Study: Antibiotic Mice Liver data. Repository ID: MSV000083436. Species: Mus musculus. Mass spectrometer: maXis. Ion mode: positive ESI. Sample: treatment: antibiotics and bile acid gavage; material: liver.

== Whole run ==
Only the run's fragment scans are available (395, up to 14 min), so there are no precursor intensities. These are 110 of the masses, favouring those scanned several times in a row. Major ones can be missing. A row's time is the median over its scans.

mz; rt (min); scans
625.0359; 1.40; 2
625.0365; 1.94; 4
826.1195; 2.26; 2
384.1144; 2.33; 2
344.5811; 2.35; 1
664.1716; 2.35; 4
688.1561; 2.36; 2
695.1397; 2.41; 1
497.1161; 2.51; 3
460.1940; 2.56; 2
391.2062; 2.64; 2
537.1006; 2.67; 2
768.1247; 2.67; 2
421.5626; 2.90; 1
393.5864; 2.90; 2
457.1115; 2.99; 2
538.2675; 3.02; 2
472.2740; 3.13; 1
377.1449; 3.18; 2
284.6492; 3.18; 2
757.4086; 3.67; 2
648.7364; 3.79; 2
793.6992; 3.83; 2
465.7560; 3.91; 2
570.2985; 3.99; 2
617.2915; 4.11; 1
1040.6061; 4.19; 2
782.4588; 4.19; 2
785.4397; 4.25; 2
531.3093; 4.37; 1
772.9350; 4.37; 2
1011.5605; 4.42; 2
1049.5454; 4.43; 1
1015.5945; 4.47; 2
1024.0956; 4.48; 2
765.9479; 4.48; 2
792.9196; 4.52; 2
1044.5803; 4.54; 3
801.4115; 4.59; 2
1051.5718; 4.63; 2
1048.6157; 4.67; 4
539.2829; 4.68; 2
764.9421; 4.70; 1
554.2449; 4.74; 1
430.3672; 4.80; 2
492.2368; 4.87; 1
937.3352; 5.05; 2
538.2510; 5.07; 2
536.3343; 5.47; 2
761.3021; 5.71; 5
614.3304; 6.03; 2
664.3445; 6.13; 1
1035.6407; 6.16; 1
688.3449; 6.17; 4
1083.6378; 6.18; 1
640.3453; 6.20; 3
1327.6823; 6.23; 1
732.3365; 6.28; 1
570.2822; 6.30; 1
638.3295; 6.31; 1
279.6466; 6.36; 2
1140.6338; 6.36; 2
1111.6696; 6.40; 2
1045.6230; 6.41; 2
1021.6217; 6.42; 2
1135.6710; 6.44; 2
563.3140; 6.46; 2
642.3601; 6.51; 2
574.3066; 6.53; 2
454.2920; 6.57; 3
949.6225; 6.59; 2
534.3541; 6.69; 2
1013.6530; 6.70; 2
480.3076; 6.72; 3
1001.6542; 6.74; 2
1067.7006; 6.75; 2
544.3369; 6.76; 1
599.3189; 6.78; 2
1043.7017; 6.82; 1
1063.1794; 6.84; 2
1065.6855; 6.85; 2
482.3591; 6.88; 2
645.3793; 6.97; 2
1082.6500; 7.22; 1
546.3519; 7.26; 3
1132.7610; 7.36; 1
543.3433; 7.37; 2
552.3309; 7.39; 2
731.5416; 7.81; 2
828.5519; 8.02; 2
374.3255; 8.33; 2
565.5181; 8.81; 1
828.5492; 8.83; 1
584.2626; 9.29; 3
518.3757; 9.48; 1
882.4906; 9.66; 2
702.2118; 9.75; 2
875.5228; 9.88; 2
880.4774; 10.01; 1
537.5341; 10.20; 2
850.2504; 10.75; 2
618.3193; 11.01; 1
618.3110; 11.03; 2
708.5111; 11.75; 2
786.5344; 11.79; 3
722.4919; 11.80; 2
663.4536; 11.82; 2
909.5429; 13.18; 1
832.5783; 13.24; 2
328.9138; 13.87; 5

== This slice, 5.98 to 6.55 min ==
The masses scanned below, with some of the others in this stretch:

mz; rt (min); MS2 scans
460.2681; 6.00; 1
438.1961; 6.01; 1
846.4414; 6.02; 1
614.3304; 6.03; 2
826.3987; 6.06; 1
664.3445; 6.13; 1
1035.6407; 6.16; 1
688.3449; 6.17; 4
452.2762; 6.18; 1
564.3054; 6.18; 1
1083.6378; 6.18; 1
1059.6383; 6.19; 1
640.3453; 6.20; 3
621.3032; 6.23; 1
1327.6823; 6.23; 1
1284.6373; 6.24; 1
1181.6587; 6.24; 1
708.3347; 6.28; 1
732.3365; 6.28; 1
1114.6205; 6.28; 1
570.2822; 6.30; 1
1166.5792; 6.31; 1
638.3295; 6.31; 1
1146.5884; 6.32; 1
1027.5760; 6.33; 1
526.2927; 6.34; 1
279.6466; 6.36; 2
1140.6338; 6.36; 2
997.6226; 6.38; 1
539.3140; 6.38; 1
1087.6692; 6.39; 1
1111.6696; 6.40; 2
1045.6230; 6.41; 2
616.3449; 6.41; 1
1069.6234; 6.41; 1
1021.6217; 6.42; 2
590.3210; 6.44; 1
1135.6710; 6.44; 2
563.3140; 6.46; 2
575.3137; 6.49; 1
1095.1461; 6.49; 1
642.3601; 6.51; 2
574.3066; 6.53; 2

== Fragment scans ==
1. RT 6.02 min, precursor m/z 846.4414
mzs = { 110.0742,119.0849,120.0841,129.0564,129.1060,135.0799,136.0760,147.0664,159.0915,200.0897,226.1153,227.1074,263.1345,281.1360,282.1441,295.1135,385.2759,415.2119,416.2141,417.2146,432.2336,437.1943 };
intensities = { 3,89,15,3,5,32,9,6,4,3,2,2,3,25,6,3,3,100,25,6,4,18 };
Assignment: Best ion formula, uncertain: C48H64NO12+. Another ion of the same compound would help confirm this. (p = 0.73).
Annotated peaks:
119.0849 C9H11+
135.0799 C9H11O+
136.0760 C8H10NO+
415.2119 C24H31O6+
437.1943 C26H29O6+

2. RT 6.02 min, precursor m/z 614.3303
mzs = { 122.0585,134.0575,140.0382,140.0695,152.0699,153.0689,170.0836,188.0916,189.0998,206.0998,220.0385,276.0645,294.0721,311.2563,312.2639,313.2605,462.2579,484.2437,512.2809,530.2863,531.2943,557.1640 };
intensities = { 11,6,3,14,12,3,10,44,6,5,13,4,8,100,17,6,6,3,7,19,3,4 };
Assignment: Best ion formula, uncertain: C27H53NO12P+. (p = 0.59).
Annotated peaks:
140.0695 C7H10NO2+
152.0699 C8H10NO2+
188.0916 C8H14NO4+
276.0645 C17H10NO3+
294.0721 C10H17NO7P+
311.2563 C19H35O3+
530.2863 C26H45NO8P+
Structure candidates for C27H52NO12P [M+H]+, most likely first:
CCCCCCC=CCCCCCCCC(=O)OCC(O)COP(=O)(O)OCCNCC1(O)OCC(O)C(O)C1O (in silico): 9%
CCCCCCC=CCCCCCCCC(=O)OC(CO)COP(=O)(O)OCCNCC1(O)OCC(O)C(O)C1O (in silico): 4%
none of these: 87%

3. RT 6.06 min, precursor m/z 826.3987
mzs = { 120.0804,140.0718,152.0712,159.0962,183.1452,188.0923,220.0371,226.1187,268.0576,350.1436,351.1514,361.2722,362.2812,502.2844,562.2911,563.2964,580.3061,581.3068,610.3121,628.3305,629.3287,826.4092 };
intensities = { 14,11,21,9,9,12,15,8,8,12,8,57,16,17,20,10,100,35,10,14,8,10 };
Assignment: By mass alone: 120.0804 C8H10N+.

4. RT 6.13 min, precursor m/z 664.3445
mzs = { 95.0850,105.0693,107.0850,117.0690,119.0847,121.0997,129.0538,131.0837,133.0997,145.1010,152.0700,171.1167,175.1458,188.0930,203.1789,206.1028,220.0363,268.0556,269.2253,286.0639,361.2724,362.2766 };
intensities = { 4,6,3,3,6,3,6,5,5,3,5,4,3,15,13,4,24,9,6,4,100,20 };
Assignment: C31H55NO12P+; most likely C31H54NO12P as [M+H]+. No structure assigned. (p = 0.80).
Annotated peaks:
95.0850 C7H11+
105.0693 C8H9+
119.0847 C9H11+
129.0538 C6H9O3+
152.0700 C8H10NO2+
171.1167 C13H15+
203.1789 C15H23+
220.0363 C7H11NO5P+
269.2253 C20H29+
361.2724 C23H37O3+
Structure candidates for C31H54NO12P [M+H]+, most likely first:
CCCCCC=CCC=CCC=CCC=CCCCC(=O)OC(CO)COP(=O)(O)OCCNCC1(O)OCC(O)C(O)C1O (in silico): 15%
CCCCCC=CCC=CCC=CCC=CCCCC(=O)OCC(O)COP(=O)(O)OCCNCC1(O)OCC(O)C(O)C1O (in silico): 5%
none of these: 80%

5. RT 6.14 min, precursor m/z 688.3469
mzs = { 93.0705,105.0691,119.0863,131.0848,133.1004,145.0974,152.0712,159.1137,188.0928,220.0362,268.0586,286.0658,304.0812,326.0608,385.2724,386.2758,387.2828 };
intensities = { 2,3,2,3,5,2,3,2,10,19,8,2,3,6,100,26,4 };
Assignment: Best ion formula, uncertain: C33H55NO12P+. (p = 0.66).
Annotated peaks:
133.1004 C10H13+
220.0362 C7H11NO5P+
268.0586 C15H10NO4+
385.2724 C25H37O3+
Structure candidates for C33H54NO12P [M+H]+, most likely first:
CCC=CCC=CCC=CCC=CCC=CCC=CCCC(=O)OC(CO)COP(=O)(O)OCCNCC1(O)OCC(O)C(O)C1O: 33%
CCC=CCC=CCC=CCC=CCC=CCC=CCCC(=O)OCC(O)COP(=O)(O)OCCNCC1(O)OCC(O)C(O)C1O: 14%
none of these: 53%

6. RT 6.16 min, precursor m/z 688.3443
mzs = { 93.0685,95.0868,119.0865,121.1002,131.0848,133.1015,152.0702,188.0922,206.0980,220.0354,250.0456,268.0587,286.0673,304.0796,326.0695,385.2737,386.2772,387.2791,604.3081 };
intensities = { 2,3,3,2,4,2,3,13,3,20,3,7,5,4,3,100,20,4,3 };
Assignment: Best ion formula, uncertain: C33H55NO12P+. (p = 0.66).
Annotated peaks:
131.0848 C10H11+
220.0354 C7H11NO5P+
268.0587 C15H10NO4+
286.0673 C8H17NO8P+
385.2737 C25H37O3+
Structure candidates for C33H54NO12P [M+H]+, most likely first:
CCC=CCC=CCC=CCC=CCC=CCC=CCCC(=O)OC(CO)COP(=O)(O)OCCNCC1(O)OCC(O)C(O)C1O: 33%
CCC=CCC=CCC=CCC=CCC=CCC=CCCC(=O)OCC(O)COP(=O)(O)OCCNCC1(O)OCC(O)C(O)C1O: 14%
none of these: 53%

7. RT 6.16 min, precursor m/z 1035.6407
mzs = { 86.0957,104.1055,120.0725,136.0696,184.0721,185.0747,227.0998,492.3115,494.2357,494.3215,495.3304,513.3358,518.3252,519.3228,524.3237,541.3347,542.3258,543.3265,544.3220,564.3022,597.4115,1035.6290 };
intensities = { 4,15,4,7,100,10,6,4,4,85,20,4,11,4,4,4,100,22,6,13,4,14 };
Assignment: A weak lead: LPC 18:3, C26H48NO7P, [2M+H]+. Another ion of the same compound would help confirm this. (p = 0.63).
Annotated peaks:
184.0721 C5H15NO4P+
494.3215 C24H49NO7P+
518.3252 C33H44NO4+
1035.6290 precursor

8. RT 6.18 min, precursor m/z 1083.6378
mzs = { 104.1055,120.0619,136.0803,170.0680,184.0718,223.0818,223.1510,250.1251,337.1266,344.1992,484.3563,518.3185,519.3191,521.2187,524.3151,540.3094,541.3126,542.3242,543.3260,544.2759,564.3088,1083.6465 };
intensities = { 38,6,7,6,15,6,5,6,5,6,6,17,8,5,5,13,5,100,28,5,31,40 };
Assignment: Best ion formula, uncertain: C56H97N2O14P2+. Some main peaks are unassigned, so the spectrum may be mixed.

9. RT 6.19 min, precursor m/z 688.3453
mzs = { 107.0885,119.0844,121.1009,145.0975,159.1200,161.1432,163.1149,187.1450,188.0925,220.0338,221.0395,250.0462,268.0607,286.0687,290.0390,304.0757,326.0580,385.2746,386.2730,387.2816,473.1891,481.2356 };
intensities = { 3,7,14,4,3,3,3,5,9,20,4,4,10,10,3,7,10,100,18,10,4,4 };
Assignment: Best ion formula, uncertain: C33H55NO12P+.

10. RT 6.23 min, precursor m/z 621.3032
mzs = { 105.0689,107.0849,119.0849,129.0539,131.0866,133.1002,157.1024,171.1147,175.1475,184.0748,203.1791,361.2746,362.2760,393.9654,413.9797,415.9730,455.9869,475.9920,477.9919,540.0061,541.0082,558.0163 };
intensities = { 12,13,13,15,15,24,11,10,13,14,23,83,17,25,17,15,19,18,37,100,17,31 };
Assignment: Composition C29H50O12P+; not identified further. Some main peaks are unassigned, so the spectrum may be mixed.

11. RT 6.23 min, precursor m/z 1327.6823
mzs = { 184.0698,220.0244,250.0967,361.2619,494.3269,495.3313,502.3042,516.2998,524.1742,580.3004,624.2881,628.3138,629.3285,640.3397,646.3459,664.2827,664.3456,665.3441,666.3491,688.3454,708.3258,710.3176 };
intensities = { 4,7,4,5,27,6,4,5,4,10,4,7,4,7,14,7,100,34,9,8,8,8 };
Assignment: Best ion formula, uncertain: C62H109N2O24P2+. Another ion of the same compound would help confirm this. Some main peaks are unassigned, so the spectrum may be mixed.

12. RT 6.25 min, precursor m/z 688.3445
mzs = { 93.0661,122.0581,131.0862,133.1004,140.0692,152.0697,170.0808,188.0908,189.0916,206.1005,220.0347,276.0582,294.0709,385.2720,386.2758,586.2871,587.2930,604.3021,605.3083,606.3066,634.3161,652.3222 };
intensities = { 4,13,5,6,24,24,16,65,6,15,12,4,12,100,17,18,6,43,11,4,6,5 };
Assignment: Tentatively CCC=CCC=CCC=CCC=CCC=CCC=CCCC(=O)OC(CO)COP(=O)(O)OCCNCC1(O)OCC(O)C(O)C1O or a related isomer (C33H54NO12P, [M+H]+). (p = 0.51).
Annotated peaks:
133.1004 C10H13+
140.0692 C7H10NO2+
152.0697 C8H10NO2+
170.0808 C8H12NO3+
188.0908 C8H14NO4+
385.2720 C25H37O3+
586.2871 C29H47O10P+•
604.3021 C32H47NO8P+
652.3222 C33H51NO10P+ (loss of 2 H2O)
Structure candidates for C33H54NO12P [M+H]+, most likely first:
CCC=CCC=CCC=CCC=CCC=CCC=CCCC(=O)OC(CO)COP(=O)(O)OCCNCC1(O)OCC(O)C(O)C1O: 37%
CCC=CCC=CCC=CCC=CCC=CCC=CCCC(=O)OCC(O)COP(=O)(O)OCCNCC1(O)OCC(O)C(O)C1O: 33%
none of these: 30%

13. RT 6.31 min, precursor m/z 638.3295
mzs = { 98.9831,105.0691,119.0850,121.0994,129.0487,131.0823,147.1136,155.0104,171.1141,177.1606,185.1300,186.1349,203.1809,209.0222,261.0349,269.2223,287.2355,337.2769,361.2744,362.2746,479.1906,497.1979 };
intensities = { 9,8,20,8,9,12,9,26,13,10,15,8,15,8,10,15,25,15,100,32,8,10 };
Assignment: Best ion formula, uncertain: C29H53NO12P+. The call may need more than this one scan. (p = 0.56).
Annotated peaks:
98.9831 H4O4P+
105.0691 C8H9+
119.0850 C9H11+
155.0104 C3H8O5P+
287.2355 C20H31O+

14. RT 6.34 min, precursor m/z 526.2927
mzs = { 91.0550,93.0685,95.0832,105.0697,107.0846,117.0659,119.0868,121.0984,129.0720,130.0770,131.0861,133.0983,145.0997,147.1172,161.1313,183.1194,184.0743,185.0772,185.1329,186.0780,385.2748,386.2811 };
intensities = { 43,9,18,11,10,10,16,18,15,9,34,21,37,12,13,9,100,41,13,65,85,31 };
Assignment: Composition C27H45NO7P+; not identified further. A better scan would help confirm this.

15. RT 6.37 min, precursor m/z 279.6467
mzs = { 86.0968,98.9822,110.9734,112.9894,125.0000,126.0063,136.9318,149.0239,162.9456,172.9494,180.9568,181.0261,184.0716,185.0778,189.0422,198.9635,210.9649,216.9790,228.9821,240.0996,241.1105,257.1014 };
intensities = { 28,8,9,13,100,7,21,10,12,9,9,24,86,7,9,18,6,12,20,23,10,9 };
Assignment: Unassigned.

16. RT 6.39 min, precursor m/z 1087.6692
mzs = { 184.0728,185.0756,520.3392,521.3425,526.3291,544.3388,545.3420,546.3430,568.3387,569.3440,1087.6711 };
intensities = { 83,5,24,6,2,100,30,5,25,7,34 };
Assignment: Composition C56H101N2O14P2+; not identified further. Some main peaks are unassigned, so the spectrum may be mixed.

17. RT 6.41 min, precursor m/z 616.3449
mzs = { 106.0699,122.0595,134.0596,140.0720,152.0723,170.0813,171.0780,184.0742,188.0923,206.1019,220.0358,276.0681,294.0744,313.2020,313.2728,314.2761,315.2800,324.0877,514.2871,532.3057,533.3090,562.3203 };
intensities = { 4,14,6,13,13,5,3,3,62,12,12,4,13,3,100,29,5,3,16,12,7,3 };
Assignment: C27H55NO12P+; most likely C27H54NO12P as [M+H]+. No structure assigned. (p = 0.89). Likely class: Glycerophospholipids.
Annotated peaks:
122.0595 C7H8NO+
134.0596 C8H8NO+
170.0813 C8H12NO3+
206.1019 C8H16NO5+
220.0358 C7H11NO5P+
313.2728 C19H37O3+
Structure candidates for C27H54NO12P [M+H]+, most likely first:
CCCCCCCCCCCCCCCC(=O)OCC(O)COP(=O)(O)OCCNCC1(O)OCC(O)C(O)C1O: 41%
CCCCCCCCCCCCCCCC(=O)OC(CO)COP(=O)(O)OCCNCC1(O)OCC(O)C(O)C1O: 13%
none of these: 46%

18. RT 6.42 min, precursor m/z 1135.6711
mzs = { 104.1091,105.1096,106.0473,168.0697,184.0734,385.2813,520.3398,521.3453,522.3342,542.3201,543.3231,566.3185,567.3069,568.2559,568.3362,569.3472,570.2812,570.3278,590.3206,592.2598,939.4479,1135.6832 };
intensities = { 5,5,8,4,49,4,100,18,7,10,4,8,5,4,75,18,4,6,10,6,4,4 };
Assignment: Best ion formula, uncertain: C60H101N2O14P2+. A better scan would help confirm this. Some main peaks are unassigned, so the spectrum may be mixed.

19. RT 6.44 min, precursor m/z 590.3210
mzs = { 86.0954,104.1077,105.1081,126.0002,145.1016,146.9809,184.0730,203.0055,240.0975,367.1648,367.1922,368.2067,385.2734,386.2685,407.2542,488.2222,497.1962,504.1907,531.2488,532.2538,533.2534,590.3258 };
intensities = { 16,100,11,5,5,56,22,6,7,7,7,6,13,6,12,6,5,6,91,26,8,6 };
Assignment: A weak lead: LPC 22:6, C30H50NO7P, [M+Na]+. (p = 0.60).
Annotated peaks:
86.0954 C5H12N+
104.1077 C5H14NO+
145.1016 C11H13+
146.9809 C2H5NaO4P+
385.2734 C25H37O3+
386.2685 C24H36NO3+
531.2488 C27H41NaO7P+ (loss of C3H9N)
590.3258 precursor

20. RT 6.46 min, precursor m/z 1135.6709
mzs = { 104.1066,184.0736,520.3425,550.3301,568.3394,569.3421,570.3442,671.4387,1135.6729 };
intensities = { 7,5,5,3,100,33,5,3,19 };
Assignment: Appears at about the same time as scan 19, and the two masses fit one molecule, C30H50NO7P, as [M+Na]+ there and [2M+H]+ here. That would make the ion C60H101N2O14P2+.

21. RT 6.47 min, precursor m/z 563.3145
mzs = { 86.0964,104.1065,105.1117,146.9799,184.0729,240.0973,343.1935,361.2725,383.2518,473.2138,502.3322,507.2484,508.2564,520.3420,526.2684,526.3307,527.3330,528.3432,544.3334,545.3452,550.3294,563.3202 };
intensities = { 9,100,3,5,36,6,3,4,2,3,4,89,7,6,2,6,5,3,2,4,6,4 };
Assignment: By mass alone: 104.1065 C5H14NO+, 86.0964 C5H12N+.

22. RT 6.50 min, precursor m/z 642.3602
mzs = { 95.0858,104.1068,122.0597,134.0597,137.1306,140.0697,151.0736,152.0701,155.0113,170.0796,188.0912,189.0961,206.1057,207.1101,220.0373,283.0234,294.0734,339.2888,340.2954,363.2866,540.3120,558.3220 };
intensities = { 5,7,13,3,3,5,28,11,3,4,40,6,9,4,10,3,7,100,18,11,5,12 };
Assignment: By mass alone: 152.0701 C8H10NO2+, 122.0597 C7H8NO+, 104.1068 C5H14NO+, 95.0858 C7H11+.

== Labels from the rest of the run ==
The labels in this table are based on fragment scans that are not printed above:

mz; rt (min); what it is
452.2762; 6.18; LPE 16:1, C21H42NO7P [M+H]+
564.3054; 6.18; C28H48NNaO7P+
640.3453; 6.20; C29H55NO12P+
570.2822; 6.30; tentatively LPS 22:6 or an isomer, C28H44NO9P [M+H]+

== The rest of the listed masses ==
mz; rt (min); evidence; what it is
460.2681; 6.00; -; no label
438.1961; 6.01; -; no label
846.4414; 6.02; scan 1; tentatively C48H64NO12+
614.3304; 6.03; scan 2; tentatively C27H53NO12P+
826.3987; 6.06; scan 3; no label
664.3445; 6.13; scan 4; probably C31H54NO12P [M+H]+
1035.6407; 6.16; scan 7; tentatively LPC 18:3, C26H48NO7P [2M+H]+
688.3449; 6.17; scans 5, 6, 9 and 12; tentatively CCC=CCC=CCC=CCC=CCC=CCC=CCCC(=O)OC(CO)COP(=O)(O)OCCNCC1(O)OCC(O)C(O)C1O or an isomer, C33H54NO12P [M+H]+
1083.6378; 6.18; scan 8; tentatively C56H97N2O14P2+ (the spectrum may be mixed)
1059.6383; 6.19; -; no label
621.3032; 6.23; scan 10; probably C29H50O12P+ (the spectrum may be mixed)
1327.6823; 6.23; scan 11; tentatively C62H109N2O24P2+ (the spectrum may be mixed)
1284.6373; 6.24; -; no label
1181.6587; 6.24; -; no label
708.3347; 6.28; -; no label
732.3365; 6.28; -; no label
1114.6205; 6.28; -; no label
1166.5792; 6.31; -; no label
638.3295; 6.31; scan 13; tentatively C29H53NO12P+
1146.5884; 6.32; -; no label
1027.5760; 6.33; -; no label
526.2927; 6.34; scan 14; probably C27H45NO7P+
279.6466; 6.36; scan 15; no label
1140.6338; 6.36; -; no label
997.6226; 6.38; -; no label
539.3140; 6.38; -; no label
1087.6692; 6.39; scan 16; probably C56H101N2O14P2+ (the spectrum may be mixed)
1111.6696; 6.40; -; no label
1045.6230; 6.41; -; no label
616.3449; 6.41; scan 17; probably C27H54NO12P [M+H]+
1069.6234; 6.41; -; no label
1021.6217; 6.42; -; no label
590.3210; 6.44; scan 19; tentatively LPC 22:6, C30H50NO7P [M+Na]+
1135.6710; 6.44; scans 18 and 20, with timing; probably [2M+H]+ of the molecule that gives 590.3210 (tentatively LPC 22:6)
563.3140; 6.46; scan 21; no label
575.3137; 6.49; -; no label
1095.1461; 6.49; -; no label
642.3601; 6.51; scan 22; no label
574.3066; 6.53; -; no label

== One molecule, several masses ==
- At 6.44 min, 2 masses probably come from one molecule, tentatively LPC 22:6 (C30H50NO7P): 590.3210 [M+Na]+ and 1135.6710 [2M+H]+.